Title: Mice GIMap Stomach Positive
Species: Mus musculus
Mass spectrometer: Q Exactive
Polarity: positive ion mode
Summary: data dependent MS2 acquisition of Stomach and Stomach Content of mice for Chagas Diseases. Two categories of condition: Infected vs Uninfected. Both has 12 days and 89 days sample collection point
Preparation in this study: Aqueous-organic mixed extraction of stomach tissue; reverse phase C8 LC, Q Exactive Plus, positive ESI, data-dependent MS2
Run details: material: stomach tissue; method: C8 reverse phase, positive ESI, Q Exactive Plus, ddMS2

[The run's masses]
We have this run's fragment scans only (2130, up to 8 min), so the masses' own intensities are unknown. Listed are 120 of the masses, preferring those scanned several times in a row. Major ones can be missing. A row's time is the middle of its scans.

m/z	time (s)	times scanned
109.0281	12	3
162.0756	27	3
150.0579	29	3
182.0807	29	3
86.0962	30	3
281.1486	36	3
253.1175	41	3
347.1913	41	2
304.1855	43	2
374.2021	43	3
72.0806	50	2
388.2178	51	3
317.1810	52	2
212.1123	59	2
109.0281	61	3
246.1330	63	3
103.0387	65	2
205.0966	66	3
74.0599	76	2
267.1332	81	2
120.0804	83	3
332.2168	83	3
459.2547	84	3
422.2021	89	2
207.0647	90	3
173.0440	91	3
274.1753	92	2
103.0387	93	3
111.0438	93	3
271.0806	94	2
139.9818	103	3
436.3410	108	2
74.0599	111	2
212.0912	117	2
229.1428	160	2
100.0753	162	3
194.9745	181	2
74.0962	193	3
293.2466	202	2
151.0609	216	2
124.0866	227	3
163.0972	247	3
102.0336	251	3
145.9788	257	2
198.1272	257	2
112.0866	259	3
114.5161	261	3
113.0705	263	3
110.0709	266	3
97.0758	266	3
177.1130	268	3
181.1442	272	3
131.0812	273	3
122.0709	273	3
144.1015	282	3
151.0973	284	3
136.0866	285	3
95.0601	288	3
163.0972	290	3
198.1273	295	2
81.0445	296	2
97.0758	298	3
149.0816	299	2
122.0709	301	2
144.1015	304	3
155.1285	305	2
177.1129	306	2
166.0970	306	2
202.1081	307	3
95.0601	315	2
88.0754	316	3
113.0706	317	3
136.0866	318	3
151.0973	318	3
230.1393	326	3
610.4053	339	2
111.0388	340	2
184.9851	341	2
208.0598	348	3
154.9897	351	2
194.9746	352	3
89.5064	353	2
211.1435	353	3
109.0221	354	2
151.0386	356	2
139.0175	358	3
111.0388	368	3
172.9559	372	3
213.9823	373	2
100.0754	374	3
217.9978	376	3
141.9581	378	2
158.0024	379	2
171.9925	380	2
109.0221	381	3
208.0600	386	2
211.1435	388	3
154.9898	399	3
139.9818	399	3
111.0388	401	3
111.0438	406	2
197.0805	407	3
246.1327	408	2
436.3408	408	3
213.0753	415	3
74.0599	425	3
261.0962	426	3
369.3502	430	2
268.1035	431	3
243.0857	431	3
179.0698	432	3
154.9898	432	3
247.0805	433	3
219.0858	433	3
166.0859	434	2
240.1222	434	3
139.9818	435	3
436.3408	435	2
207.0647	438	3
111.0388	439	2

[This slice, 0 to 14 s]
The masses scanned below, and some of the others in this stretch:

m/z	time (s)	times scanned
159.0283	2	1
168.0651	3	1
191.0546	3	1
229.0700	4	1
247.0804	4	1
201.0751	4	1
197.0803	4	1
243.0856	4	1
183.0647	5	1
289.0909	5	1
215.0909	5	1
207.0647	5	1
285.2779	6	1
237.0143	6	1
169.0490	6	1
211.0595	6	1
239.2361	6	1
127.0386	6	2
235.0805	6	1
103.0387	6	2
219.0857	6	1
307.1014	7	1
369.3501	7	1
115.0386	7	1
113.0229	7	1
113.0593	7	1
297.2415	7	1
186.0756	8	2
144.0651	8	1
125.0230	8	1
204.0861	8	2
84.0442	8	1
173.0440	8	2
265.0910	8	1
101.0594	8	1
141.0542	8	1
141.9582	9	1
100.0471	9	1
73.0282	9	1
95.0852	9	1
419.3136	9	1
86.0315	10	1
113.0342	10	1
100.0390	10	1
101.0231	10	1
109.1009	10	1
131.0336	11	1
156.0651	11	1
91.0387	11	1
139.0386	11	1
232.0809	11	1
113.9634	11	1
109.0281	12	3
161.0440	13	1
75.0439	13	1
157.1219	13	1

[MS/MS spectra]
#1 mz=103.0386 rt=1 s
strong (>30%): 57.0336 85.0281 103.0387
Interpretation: C4H7O3+; most likely C4H6O3 as [M+H]+. No structure assigned.
Chance of each structure for C4H6O3 [M+H]+:
  26% Acetoacetic acid, CC(=O)CC(=O)O
  9% Succinic acid semialdehyde, O=CCCC(=O)O
  65% none of these
Fragment ions:
  57.0336 = C3H5O+ loss of CH2O2
  85.0281 = C4H5O2+ loss of H2O
  103.0387 = C4H7O3+ precursor

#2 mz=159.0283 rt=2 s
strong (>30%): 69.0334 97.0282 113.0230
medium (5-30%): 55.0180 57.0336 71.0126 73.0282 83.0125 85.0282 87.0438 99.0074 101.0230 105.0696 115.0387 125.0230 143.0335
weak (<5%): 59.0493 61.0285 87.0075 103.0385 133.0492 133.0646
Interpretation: Ion formula C6H7O5+; adduct and structure open.
Fragment ions:
  55.0180 = C3H3O+
  57.0336 = C3H5O+
  59.0493 = C3H7O+ loss of C3O4
  61.0285 = C2H5O2+ loss of C4H2O3
  69.0334 = C4H5O+ loss of C2H2O4
  71.0126 = C3H3O2+ loss of C3H4O3
  73.0282 = C3H5O2+ loss of C3H2O3
  83.0125 = C4H3O2+ loss of C2H4O3
  85.0282 = C4H5O2+ loss of C2H2O3
  87.0075 = C3H3O3+ loss of C3H4O2
  87.0438 = C4H7O2+ loss of C2O3
  97.0282 = C5H5O2+ loss of CH2O3
  99.0074 = C4H3O3+ loss of C2H4O2
  101.0230 = C4H5O3+ loss of C2H2O2
  113.0230 = C5H5O3+ loss of CH2O2
  115.0387 = C5H7O3+ loss of CO2

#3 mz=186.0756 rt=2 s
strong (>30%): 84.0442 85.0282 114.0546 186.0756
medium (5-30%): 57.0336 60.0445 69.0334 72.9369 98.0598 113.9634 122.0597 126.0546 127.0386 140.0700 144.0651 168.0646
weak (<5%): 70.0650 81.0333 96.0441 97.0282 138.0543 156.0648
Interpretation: Ion formula C8H12NO4+; adduct and structure open.
Fragment ions:
  57.0336 = C3H5O+
  60.0445 = C2H6NO+
  69.0334 = C4H5O+
  70.0650 = C4H8N+
  81.0333 = C5H5O+
  84.0442 = C4H6NO+
  85.0282 = C4H5O2+
  96.0441 = C5H6NO+ loss of C3H6O3
  97.0282 = C5H5O2+ loss of C3H7NO2
  98.0598 = C5H8NO+ loss of C3H4O3
  114.0546 = C5H8NO2+ loss of C3H4O2
  122.0597 = C7H8NO+ loss of CH2O2 + H2O
  126.0546 = C6H8NO2+ loss of C2H4O2
  127.0386 = C6H7O3+ loss of C2H5NO
  138.0543 = C7H8NO2+ loss of CH4O2
  140.0700 = C7H10NO2+ loss of CH2O2
  144.0651 = C6H10NO3+ loss of C2H2O
  156.0648 = C7H10NO3+ loss of CH2O
  168.0646 = C8H10NO3+ loss of H2O
  186.0756 = C8H12NO4+ precursor

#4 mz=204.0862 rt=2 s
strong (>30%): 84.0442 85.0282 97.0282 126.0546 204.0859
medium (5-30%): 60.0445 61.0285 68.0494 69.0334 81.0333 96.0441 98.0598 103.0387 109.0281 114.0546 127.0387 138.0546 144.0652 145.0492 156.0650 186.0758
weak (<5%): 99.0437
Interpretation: Ion formula C8H14NO5+; adduct and structure open. Likely class: Organooxygen compounds.
Fragment ions:
  60.0445 = C2H6NO+
  61.0285 = C2H5O2+
  68.0494 = C4H6N+
  69.0334 = C4H5O+
  81.0333 = C5H5O+
  84.0442 = C4H6NO+
  85.0282 = C4H5O2+
  96.0441 = C5H6NO+
  97.0282 = C5H5O2+
  98.0598 = C5H8NO+
  99.0437 = C5H7O2+
  103.0387 = C4H7O3+
  109.0281 = C6H5O2+
  114.0546 = C5H8NO2+ loss of C3H6O3
  126.0546 = C6H8NO2+ loss of C2H6O3
  127.0387 = C6H7O3+ loss of C2H7NO2
  138.0546 = C7H8NO2+
  144.0652 = C6H10NO3+ loss of C2H4O2
  145.0492 = C6H9O4+ loss of C2H5NO
  156.0650 = C7H10NO3+ loss of CH4O2
  186.0758 = C8H12NO4+ loss of H2O
  204.0859 = C8H14NO5+ precursor

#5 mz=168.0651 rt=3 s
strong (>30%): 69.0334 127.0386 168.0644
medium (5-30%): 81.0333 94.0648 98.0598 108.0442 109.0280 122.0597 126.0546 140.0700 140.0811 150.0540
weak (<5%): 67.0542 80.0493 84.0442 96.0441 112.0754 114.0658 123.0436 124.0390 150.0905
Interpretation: Ion formula C8H10NO3+; adduct and structure open.
Fragment ions:
  69.0334 = C4H5O+ loss of C4H5NO2
  81.0333 = C5H5O+ loss of C3H5NO2
  84.0442 = C4H6NO+ loss of C4H4O2
  94.0648 = C6H8N+ loss of C2H2O3
  96.0441 = C5H6NO+ loss of C3H4O2
  98.0598 = C5H8NO+ loss of C3H2O2
  108.0442 = C6H6NO+ loss of C2H4O2
  109.0280 = C6H5O2+ loss of C2H5NO
  112.0754 = C6H10NO+ loss of C2O2
  122.0597 = C7H8NO+ loss of CH2O2
  124.0390 = C6H6NO2+ loss of C2H4O
  126.0546 = C6H8NO2+ loss of C2H2O
  127.0386 = C6H7O3+ loss of C2H3N
  140.0700 = C7H10NO2+ loss of CO
  150.0540 = C8H8NO2+ loss of H2O
  168.0644 = C8H10NO3+ precursor

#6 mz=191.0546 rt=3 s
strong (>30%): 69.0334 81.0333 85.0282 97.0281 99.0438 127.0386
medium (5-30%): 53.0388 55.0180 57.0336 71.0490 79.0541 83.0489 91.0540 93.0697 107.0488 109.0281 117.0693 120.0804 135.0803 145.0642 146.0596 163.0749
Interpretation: Formula C7H10O6 ([M+H]+), rings plus double bonds: 3. No structure assigned.
Fragment ions:
  53.0388 = C4H5+
  55.0180 = C3H3O+
  57.0336 = C3H5O+
  69.0334 = C4H5O+
  71.0490 = C4H7O+
  79.0541 = C6H7+
  81.0333 = C5H5O+
  83.0489 = C5H7O+
  85.0282 = C4H5O2+
  97.0281 = C5H5O2+ loss of C2H6O4
  99.0438 = C5H7O2+ loss of C2H4O4
  109.0281 = C6H5O2+
  127.0386 = C6H7O3+ loss of CH2O2 + H2O

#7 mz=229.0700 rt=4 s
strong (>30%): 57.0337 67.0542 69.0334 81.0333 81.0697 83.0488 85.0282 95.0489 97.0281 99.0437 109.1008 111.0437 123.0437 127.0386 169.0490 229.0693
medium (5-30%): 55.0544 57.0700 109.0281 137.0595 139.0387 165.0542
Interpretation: Ion formula C10H13O6+; adduct and structure open.
Fragment ions:
  55.0544 = C4H7+
  57.0337 = C3H5O+
  57.0700 = C4H9+
  67.0542 = C5H7+
  69.0334 = C4H5O+
  81.0333 = C5H5O+
  81.0697 = C6H9+
  83.0488 = C5H7O+
  85.0282 = C4H5O2+
  95.0489 = C6H7O+
  97.0281 = C5H5O2+
  99.0437 = C5H7O2+
  109.0281 = C6H5O2+
  111.0437 = C6H7O2+
  123.0437 = C7H7O2+
  127.0386 = C6H7O3+
  137.0595 = C8H9O2+ loss of C2H4O4
  139.0387 = C7H7O3+ loss of C3H6O3
  165.0542 = C9H9O3+ loss of CH2O2 + H2O
  169.0490 = C8H9O4+ loss of C2H4O2
  229.0693 = C10H13O6+ precursor

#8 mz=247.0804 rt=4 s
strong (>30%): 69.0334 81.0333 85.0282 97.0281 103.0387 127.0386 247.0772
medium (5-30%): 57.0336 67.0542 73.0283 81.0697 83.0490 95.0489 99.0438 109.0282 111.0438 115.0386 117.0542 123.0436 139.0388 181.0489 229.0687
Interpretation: Ion formula C10H15O7+; adduct and structure open.
Fragment ions:
  57.0336 = C3H5O+
  67.0542 = C5H7+
  69.0334 = C4H5O+
  73.0283 = C3H5O2+
  81.0333 = C5H5O+
  81.0697 = C6H9+
  83.0490 = C5H7O+
  85.0282 = C4H5O2+
  95.0489 = C6H7O+
  97.0281 = C5H5O2+
  99.0438 = C5H7O2+
  103.0387 = C4H7O3+
  109.0282 = C6H5O2+
  111.0438 = C6H7O2+
  115.0386 = C5H7O3+
  117.0542 = C5H9O3+
  123.0436 = C7H7O2+
  127.0386 = C6H7O3+
  139.0388 = C7H7O3+
  181.0489 = C9H9O4+

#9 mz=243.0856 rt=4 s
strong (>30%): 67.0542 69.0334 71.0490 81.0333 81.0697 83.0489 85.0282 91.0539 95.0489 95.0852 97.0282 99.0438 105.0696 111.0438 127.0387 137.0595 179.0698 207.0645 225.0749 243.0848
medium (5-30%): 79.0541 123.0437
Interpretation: Ion formula C11H15O6+; adduct and structure open.
Fragment ions:
  67.0542 = C5H7+
  69.0334 = C4H5O+
  71.0490 = C4H7O+
  79.0541 = C6H7+
  81.0333 = C5H5O+
  81.0697 = C6H9+
  83.0489 = C5H7O+
  85.0282 = C4H5O2+
  91.0539 = C7H7+
  95.0489 = C6H7O+
  95.0852 = C7H11+
  97.0282 = C5H5O2+
  99.0438 = C5H7O2+
  105.0696 = C8H9+
  111.0438 = C6H7O2+
  123.0437 = C7H7O2+
  127.0387 = C6H7O3+
  137.0595 = C8H9O2+
  179.0698 = C10H11O3+ loss of CH2O2 + H2O
  207.0645 = C11H11O4+ loss of 2 H2O
  225.0749 = C11H13O5+ loss of H2O
  243.0848 = C11H15O6+ precursor

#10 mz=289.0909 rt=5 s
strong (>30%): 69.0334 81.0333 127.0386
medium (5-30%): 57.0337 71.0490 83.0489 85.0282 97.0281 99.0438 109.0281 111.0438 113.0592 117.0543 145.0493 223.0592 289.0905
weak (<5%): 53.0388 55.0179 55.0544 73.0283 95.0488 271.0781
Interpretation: Ion formula C12H17O8+; adduct and structure open.
Fragment ions:
  53.0388 = C4H5+
  55.0179 = C3H3O+
  57.0337 = C3H5O+
  69.0334 = C4H5O+
  71.0490 = C4H7O+
  81.0333 = C5H5O+
  83.0489 = C5H7O+
  85.0282 = C4H5O2+
  95.0488 = C6H7O+
  97.0281 = C5H5O2+
  99.0438 = C5H7O2+
  109.0281 = C6H5O2+
  111.0438 = C6H7O2+
  113.0592 = C6H9O2+
  117.0543 = C5H9O3+
  127.0386 = C6H7O3+
  145.0493 = C6H9O4+
  223.0592 = C11H11O5+
  289.0905 = C12H17O8+ precursor

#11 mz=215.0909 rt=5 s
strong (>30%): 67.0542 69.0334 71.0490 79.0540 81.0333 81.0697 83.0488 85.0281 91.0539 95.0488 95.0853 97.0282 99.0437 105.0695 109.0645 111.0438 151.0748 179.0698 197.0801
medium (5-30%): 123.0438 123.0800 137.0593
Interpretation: C10H15O5+ fits the precursor's mass; [M+H]+ of C10H14O5. Structure not assigned.
Fragment ions:
  67.0542 = C5H7+
  69.0334 = C4H5O+
  71.0490 = C4H7O+
  79.0540 = C6H7+
  81.0333 = C5H5O+
  81.0697 = C6H9+
  83.0488 = C5H7O+
  85.0281 = C4H5O2+
  91.0539 = C7H7+
  95.0488 = C6H7O+
  95.0853 = C7H11+
  97.0282 = C5H5O2+
  99.0437 = C5H7O2+
  105.0695 = C8H9+
  109.0645 = C7H9O+
  111.0438 = C6H7O2+
  123.0438 = C7H7O2+ loss of C3H8O3
  123.0800 = C8H11O+ loss of C2H4O4
  137.0593 = C8H9O2+ loss of C2H6O3
  151.0748 = C9H11O2+ loss of CH2O2 + H2O
  179.0698 = C10H11O3+ loss of 2 H2O
  197.0801 = C10H13O4+ loss of H2O

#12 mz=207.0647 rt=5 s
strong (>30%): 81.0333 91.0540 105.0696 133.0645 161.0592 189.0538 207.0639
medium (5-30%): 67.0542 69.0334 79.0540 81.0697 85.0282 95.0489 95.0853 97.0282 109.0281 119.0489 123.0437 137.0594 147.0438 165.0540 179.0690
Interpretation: Ion formula C11H11O4+; adduct and structure open.
Fragment ions:
  67.0542 = C5H7+
  69.0334 = C4H5O+
  79.0540 = C6H7+
  81.0333 = C5H5O+
  85.0282 = C4H5O2+
  91.0540 = C7H7+
  95.0489 = C6H7O+
  97.0282 = C5H5O2+
  105.0696 = C8H9+
  109.0281 = C6H5O2+ loss of C5H6O2
  119.0489 = C8H7O+ loss of C3H4O3
  123.0437 = C7H7O2+ loss of C4H4O2
  133.0645 = C9H9O+ loss of C2H2O3
  137.0594 = C8H9O2+ loss of C3H2O2
  147.0438 = C9H7O2+ loss of C2H4O2
  161.0592 = C10H9O2+ loss of CH2O2
  165.0540 = C9H9O3+ loss of C2H2O
  179.0690 = C10H11O3+ loss of CO
  189.0538 = C11H9O3+ loss of H2O
  207.0639 = C11H11O4+ precursor

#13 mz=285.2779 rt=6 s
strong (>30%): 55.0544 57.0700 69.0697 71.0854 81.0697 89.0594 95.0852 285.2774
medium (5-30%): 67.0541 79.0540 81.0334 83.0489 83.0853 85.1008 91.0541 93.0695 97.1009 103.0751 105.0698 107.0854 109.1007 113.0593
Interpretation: Ion formula C18H37O2+; adduct and structure open. Likely class: Fatty Acyls.
Fragment ions:
  55.0544 = C4H7+
  57.0700 = C4H9+
  67.0541 = C5H7+
  69.0697 = C5H9+
  71.0854 = C5H11+
  79.0540 = C6H7+
  81.0697 = C6H9+
  83.0489 = C5H7O+
  83.0853 = C6H11+
  85.1008 = C6H13+
  93.0695 = C7H9+
  95.0852 = C7H11+
  97.1009 = C7H13+
  103.0751 = C5H11O2+
  107.0854 = C8H11+
  109.1007 = C8H13+
  285.2774 = C18H37O2+ precursor

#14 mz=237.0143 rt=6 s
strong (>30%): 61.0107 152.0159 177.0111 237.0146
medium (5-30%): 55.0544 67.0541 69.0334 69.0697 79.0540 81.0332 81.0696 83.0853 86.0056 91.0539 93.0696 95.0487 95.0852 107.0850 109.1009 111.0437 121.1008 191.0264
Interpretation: C10H9N2OS2+; most likely C10H8N2OS2 as [M+H]+. No structure assigned. Likely class: Benzothiazoles.
Chance of each structure for C10H8N2OS2 [M+H]+:
  52% 2-(4,5-dihydro-1,3-thiazol-2-yl)-1,3-benzothiazol-6-ol, Oc1ccc2nc(C3=NCCS3)sc2c1
  4% 2-(4,5-dihydro-1,3-thiazol-2-yl)-1,2-benzothiazol-3-one, O=c1c2ccccc2sn1C1=NCCS1
  4% 2-(4,5-dihydro-1,3-thiazol-2-yl)-1,3-benzothiazol-4-ol, Oc1cccc2sc(C3=NCCS3)nc12
  40% none of these
Fragment ions:
  61.0107 = C2H5S+
  69.0334 = C4H5O+
  79.0540 = C6H7+
  81.0332 = C5H5O+
  86.0056 = C3H4NS+
  91.0539 = C7H7+
  95.0487 = C6H7O+
  152.0159 = C7H6NOS+ loss of C3H3NS
  177.0111 = C8H5N2OS+ loss of C2H4S
  191.0264 = C9H7N2OS+ loss of CH2S
  237.0146 = C10H9N2OS2+ precursor

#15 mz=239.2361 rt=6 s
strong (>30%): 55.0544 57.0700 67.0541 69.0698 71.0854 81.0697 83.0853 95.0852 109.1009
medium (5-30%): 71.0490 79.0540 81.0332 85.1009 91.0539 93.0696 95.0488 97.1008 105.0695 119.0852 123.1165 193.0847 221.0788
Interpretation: Ion formula C16H31O+; adduct and structure open. Likely class: Fatty Acyls.
Fragment ions:
  55.0544 = C4H7+
  57.0700 = C4H9+
  67.0541 = C5H7+
  69.0698 = C5H9+
  71.0490 = C4H7O+
  71.0854 = C5H11+
  79.0540 = C6H7+
  81.0697 = C6H9+
  83.0853 = C6H11+
  85.1009 = C6H13+
  93.0696 = C7H9+
  95.0852 = C7H11+
  97.1008 = C7H13+
  109.1009 = C8H13+
  123.1165 = C9H15+

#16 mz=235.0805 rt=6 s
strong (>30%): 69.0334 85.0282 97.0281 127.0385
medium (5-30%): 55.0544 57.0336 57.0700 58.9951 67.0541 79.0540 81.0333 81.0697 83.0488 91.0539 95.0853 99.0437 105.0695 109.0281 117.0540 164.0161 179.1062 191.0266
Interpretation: Tentative composition C9H15O7+.
Fragment ions:
  55.0544 = C4H7+
  57.0336 = C3H5O+
  57.0700 = C4H9+
  67.0541 = C5H7+
  69.0334 = C4H5O+
  79.0540 = C6H7+
  81.0333 = C5H5O+
  81.0697 = C6H9+
  83.0488 = C5H7O+
  85.0282 = C4H5O2+
  91.0539 = C7H7+
  95.0853 = C7H11+
  97.0281 = C5H5O2+
  99.0437 = C5H7O2+
  105.0695 = C8H9+
  109.0281 = C6H5O2+
  117.0540 = C5H9O3+
  127.0385 = C6H7O3+

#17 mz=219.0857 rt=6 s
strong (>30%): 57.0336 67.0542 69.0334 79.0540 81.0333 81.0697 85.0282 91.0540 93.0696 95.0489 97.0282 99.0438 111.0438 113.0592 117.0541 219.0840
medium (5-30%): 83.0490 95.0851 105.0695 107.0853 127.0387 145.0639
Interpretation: Best formula C9H14O6 as [M+H]+; not identified further.
Fragment ions:
  57.0336 = C3H5O+
  67.0542 = C5H7+
  69.0334 = C4H5O+
  79.0540 = C6H7+
  81.0333 = C5H5O+
  81.0697 = C6H9+
  83.0490 = C5H7O+
  85.0282 = C4H5O2+
  91.0540 = C7H7+
  93.0696 = C7H9+
  95.0489 = C6H7O+
  95.0851 = C7H11+
  97.0282 = C5H5O2+
  99.0438 = C5H7O2+
  105.0695 = C8H9+
  107.0853 = C8H11+
  111.0438 = C6H7O2+
  113.0592 = C6H9O2+
  117.0541 = C5H9O3+
  127.0387 = C6H7O3+ loss of C3H8O3
  219.0840 = C9H15O6+ precursor

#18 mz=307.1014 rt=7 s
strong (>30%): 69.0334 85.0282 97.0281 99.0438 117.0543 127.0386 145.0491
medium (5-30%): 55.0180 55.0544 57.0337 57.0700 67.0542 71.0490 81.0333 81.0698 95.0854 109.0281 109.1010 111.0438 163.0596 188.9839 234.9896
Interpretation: Ion formula C12H19O9+; adduct and structure open.
Fragment ions:
  55.0180 = C3H3O+
  55.0544 = C4H7+
  57.0337 = C3H5O+
  57.0700 = C4H9+
  67.0542 = C5H7+
  69.0334 = C4H5O+
  71.0490 = C4H7O+
  81.0333 = C5H5O+
  81.0698 = C6H9+
  85.0282 = C4H5O2+
  95.0854 = C7H11+
  97.0281 = C5H5O2+
  99.0438 = C5H7O2+
  109.0281 = C6H5O2+
  109.1010 = C8H13+
  111.0438 = C6H7O2+
  117.0543 = C5H9O3+
  127.0386 = C6H7O3+
  145.0491 = C6H9O4+
  163.0596 = C6H11O5+

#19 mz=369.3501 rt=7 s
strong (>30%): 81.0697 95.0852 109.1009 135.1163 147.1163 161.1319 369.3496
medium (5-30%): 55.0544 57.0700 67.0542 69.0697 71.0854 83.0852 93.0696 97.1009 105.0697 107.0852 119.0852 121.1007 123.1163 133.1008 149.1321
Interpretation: Ion formula C27H45+; adduct and structure open.
Fragment ions:
  55.0544 = C4H7+
  57.0700 = C4H9+
  67.0542 = C5H7+
  69.0697 = C5H9+
  71.0854 = C5H11+
  81.0697 = C6H9+
  83.0852 = C6H11+
  93.0696 = C7H9+
  95.0852 = C7H11+
  97.1009 = C7H13+
  105.0697 = C8H9+
  107.0852 = C8H11+
  109.1009 = C8H13+
  119.0852 = C9H11+
  121.1007 = C9H13+
  123.1163 = C9H15+
  133.1008 = C10H13+
  135.1163 = C10H15+
  147.1163 = C11H15+
  149.1321 = C11H17+
  161.1319 = C12H17+
  369.3496 = C27H45+ precursor

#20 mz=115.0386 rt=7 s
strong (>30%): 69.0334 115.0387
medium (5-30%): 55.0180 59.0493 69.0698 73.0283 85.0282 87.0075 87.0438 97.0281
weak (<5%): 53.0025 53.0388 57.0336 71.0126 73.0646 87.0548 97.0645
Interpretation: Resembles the [M+H]+ spectrum of Phloroglucinol (Oc1cc(O)cc(O)c1, m/z 127.0390); the precursor differs by -C. Likely C5H6O3, observed as [M+H]+. Treat the relationship as a lead only.
Fragment ions:
  53.0388 = C4H5+ loss of CH2O3
  55.0180 = C3H3O+ loss of C2H4O2
  57.0336 = C3H5O+ loss of C2H2O2
  59.0493 = C3H7O+ loss of C2O2
  69.0334 = C4H5O+ loss of CH2O2
  87.0438 = C4H7O2+ loss of CO
  97.0281 = C5H5O2+ loss of H2O
  115.0387 = C5H7O3+ precursor

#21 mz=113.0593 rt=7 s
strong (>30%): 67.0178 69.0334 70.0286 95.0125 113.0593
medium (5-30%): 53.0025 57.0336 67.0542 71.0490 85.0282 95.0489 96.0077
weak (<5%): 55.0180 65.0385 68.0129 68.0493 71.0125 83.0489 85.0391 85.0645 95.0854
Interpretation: Ion formula C6H9O2+; adduct and structure open.
Fragment ions:
  53.0025 = C3HO+ loss of C3H8O
  55.0180 = C3H3O+ loss of C3H6O
  57.0336 = C3H5O+ loss of C3H4O
  67.0178 = C4H3O+ loss of C2H6O
  67.0542 = C5H7+ loss of CH2O2
  69.0334 = C4H5O+ loss of C2H4O
  71.0490 = C4H7O+ loss of C2H2O
  85.0282 = C4H5O2+ loss of C2H4
  85.0645 = C5H9O+ loss of CO
  95.0489 = C6H7O+ loss of H2O
  113.0593 = C6H9O2+ precursor

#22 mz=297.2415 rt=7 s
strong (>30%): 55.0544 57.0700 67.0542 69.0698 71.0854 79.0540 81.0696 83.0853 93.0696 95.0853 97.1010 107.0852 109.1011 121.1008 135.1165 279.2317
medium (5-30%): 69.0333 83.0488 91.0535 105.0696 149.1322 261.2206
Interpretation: Tentatively the lipid FA 18:1;O2 (C18H34O4, [M+H-H2O]+).
Fragment ions:
  55.0544 = C4H7+
  57.0700 = C4H9+
  67.0542 = C5H7+
  69.0333 = C4H5O+
  69.0698 = C5H9+
  71.0854 = C5H11+
  79.0540 = C6H7+
  81.0696 = C6H9+
  83.0488 = C5H7O+
  83.0853 = C6H11+
  91.0535 = C7H7+
  93.0696 = C7H9+
  95.0853 = C7H11+
  97.1010 = C7H13+
  105.0696 = C8H9+
  107.0852 = C8H11+
  109.1011 = C8H13+
  121.1008 = C9H13+
  135.1165 = C10H15+
  149.1322 = C11H17+
  261.2206 = C18H29O+ loss of 2 H2O
  279.2317 = C18H31O2+ loss of H2O

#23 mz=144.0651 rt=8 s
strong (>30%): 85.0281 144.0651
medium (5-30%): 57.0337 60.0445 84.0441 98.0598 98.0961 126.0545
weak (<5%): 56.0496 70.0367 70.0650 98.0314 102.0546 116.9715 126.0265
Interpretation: Ion formula C6H10NO3+; adduct and structure open.
Fragment ions:
  57.0337 = C3H5O+ loss of C3H5NO2
  60.0445 = C2H6NO+ loss of C4H4O2
  84.0441 = C4H6NO+ loss of C2H4O2
  85.0281 = C4H5O2+ loss of C2H5NO
  98.0598 = C5H8NO+ loss of CH2O2
  102.0546 = C4H8NO2+ loss of C2H2O
  126.0545 = C6H8NO2+ loss of H2O
  144.0651 = C6H10NO3+ precursor

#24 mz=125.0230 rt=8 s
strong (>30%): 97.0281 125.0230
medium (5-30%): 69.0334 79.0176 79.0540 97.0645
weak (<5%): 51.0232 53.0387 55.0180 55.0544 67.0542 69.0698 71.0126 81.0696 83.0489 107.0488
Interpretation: Ion formula C6H5O3+; adduct and structure open.
Fragment ions:
  55.0180 = C3H3O+ loss of C3H2O2
  69.0334 = C4H5O+ loss of C2O2
  71.0126 = C3H3O2+ loss of C3H2O
  79.0176 = C5H3O+ loss of CH2O2
  97.0281 = C5H5O2+ loss of CO
  125.0230 = C6H5O3+ precursor

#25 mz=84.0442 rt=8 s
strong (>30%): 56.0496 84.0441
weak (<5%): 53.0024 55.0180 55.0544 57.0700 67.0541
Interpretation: C4H6NO+; most likely C4H5NO as [M+H]+. No structure assigned.
Fragment ions:
  55.0180 = C3H3O+ loss of CH3N
  56.0496 = C3H6N+ loss of CO
  84.0441 = C4H6NO+ precursor

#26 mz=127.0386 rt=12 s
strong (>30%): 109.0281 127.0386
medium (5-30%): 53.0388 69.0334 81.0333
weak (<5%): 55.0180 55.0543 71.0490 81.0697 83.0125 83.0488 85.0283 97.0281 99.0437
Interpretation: Ion formula C6H7O3+; adduct and structure open.
Fragment ions:
  53.0388 = C4H5+ loss of C2H2O3
  55.0180 = C3H3O+ loss of C3H4O2
  69.0334 = C4H5O+ loss of C2H2O2
  71.0490 = C4H7O+ loss of C2O2
  81.0333 = C5H5O+ loss of CH2O2
  85.0283 = C4H5O2+ loss of C2H2O
  99.0437 = C5H7O2+ loss of CO
  109.0281 = C6H5O2+ loss of H2O
  127.0386 = C6H7O3+ precursor

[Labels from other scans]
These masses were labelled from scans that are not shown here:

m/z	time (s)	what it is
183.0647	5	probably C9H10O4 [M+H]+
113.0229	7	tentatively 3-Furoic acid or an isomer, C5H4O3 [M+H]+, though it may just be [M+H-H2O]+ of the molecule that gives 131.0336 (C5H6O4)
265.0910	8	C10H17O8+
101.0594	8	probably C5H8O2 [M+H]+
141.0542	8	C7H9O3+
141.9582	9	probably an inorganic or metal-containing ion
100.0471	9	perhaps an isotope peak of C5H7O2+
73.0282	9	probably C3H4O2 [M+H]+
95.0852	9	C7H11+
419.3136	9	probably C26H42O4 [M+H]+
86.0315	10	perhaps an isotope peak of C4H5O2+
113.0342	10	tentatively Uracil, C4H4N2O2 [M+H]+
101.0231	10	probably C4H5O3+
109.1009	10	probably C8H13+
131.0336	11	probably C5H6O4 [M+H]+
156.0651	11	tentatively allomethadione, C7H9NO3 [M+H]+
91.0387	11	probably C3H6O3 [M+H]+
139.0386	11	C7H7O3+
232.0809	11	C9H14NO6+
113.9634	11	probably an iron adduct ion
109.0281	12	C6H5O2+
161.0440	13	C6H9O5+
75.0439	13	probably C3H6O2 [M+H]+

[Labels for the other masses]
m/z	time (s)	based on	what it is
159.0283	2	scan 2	C6H7O5+
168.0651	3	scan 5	C8H10NO3+
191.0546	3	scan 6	probably C7H10O6 [M+H]+
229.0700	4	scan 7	C10H13O6+
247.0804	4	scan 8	C10H15O7+
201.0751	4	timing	probably [M+H-H2O]+ of the molecule that gives 219.0857 (C9H14O6)
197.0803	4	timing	probably [M+H-H2O]+ of the molecule that gives 215.0909 (C10H14O5)
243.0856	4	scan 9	C11H15O6+
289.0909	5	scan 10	C12H17O8+
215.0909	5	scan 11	probably C10H14O5 [M+H]+
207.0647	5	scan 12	C11H11O4+
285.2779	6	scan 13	C18H37O2+
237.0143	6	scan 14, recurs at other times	probably C10H8N2OS2 [M+H]+ (perhaps background, or a peak's tail)
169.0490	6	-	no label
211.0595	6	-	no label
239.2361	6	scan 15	C16H31O+
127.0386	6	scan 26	C6H7O3+
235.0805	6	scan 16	tentatively C9H15O7+
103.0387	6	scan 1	probably C4H6O3 [M+H]+
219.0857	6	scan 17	probably C9H14O6 [M+H]+
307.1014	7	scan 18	C12H19O9+
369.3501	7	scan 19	C27H45+
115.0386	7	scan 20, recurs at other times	probably C5H6O3 [M+H]+ (perhaps background, or a peak's tail)
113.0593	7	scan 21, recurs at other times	C6H9O2+ (perhaps background, or a peak's tail)
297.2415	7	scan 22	tentatively FA 18:1;O2, C18H34O4 [M+H-H2O]+
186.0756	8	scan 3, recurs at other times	C8H12NO4+ (perhaps background, or a peak's tail)
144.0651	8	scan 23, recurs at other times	C6H10NO3+ (perhaps background, or a peak's tail)
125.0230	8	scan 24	C6H5O3+
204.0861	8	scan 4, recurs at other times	C8H14NO5+ (perhaps background, or a peak's tail)
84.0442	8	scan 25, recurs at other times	probably C4H5NO [M+H]+ (perhaps background, or a peak's tail)
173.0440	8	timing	probably [M+H-H2O]+ of the molecule that gives 191.0546 (C7H10O6)
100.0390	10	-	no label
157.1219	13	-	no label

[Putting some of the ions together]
- At 3 s, 2 masses probably come from one molecule, C7H10O6: 191.0546 [M+H]+ and 173.0440 [M+H-H2O]+.
- At 5 s, 2 masses probably come from one molecule, C10H14O5: 215.0909 [M+H]+ and 197.0803 [M+H-H2O]+.
- At 6 s, 2 masses probably come from one molecule, C9H14O6: 219.0857 [M+H]+ and 201.0751 [M+H-H2O]+.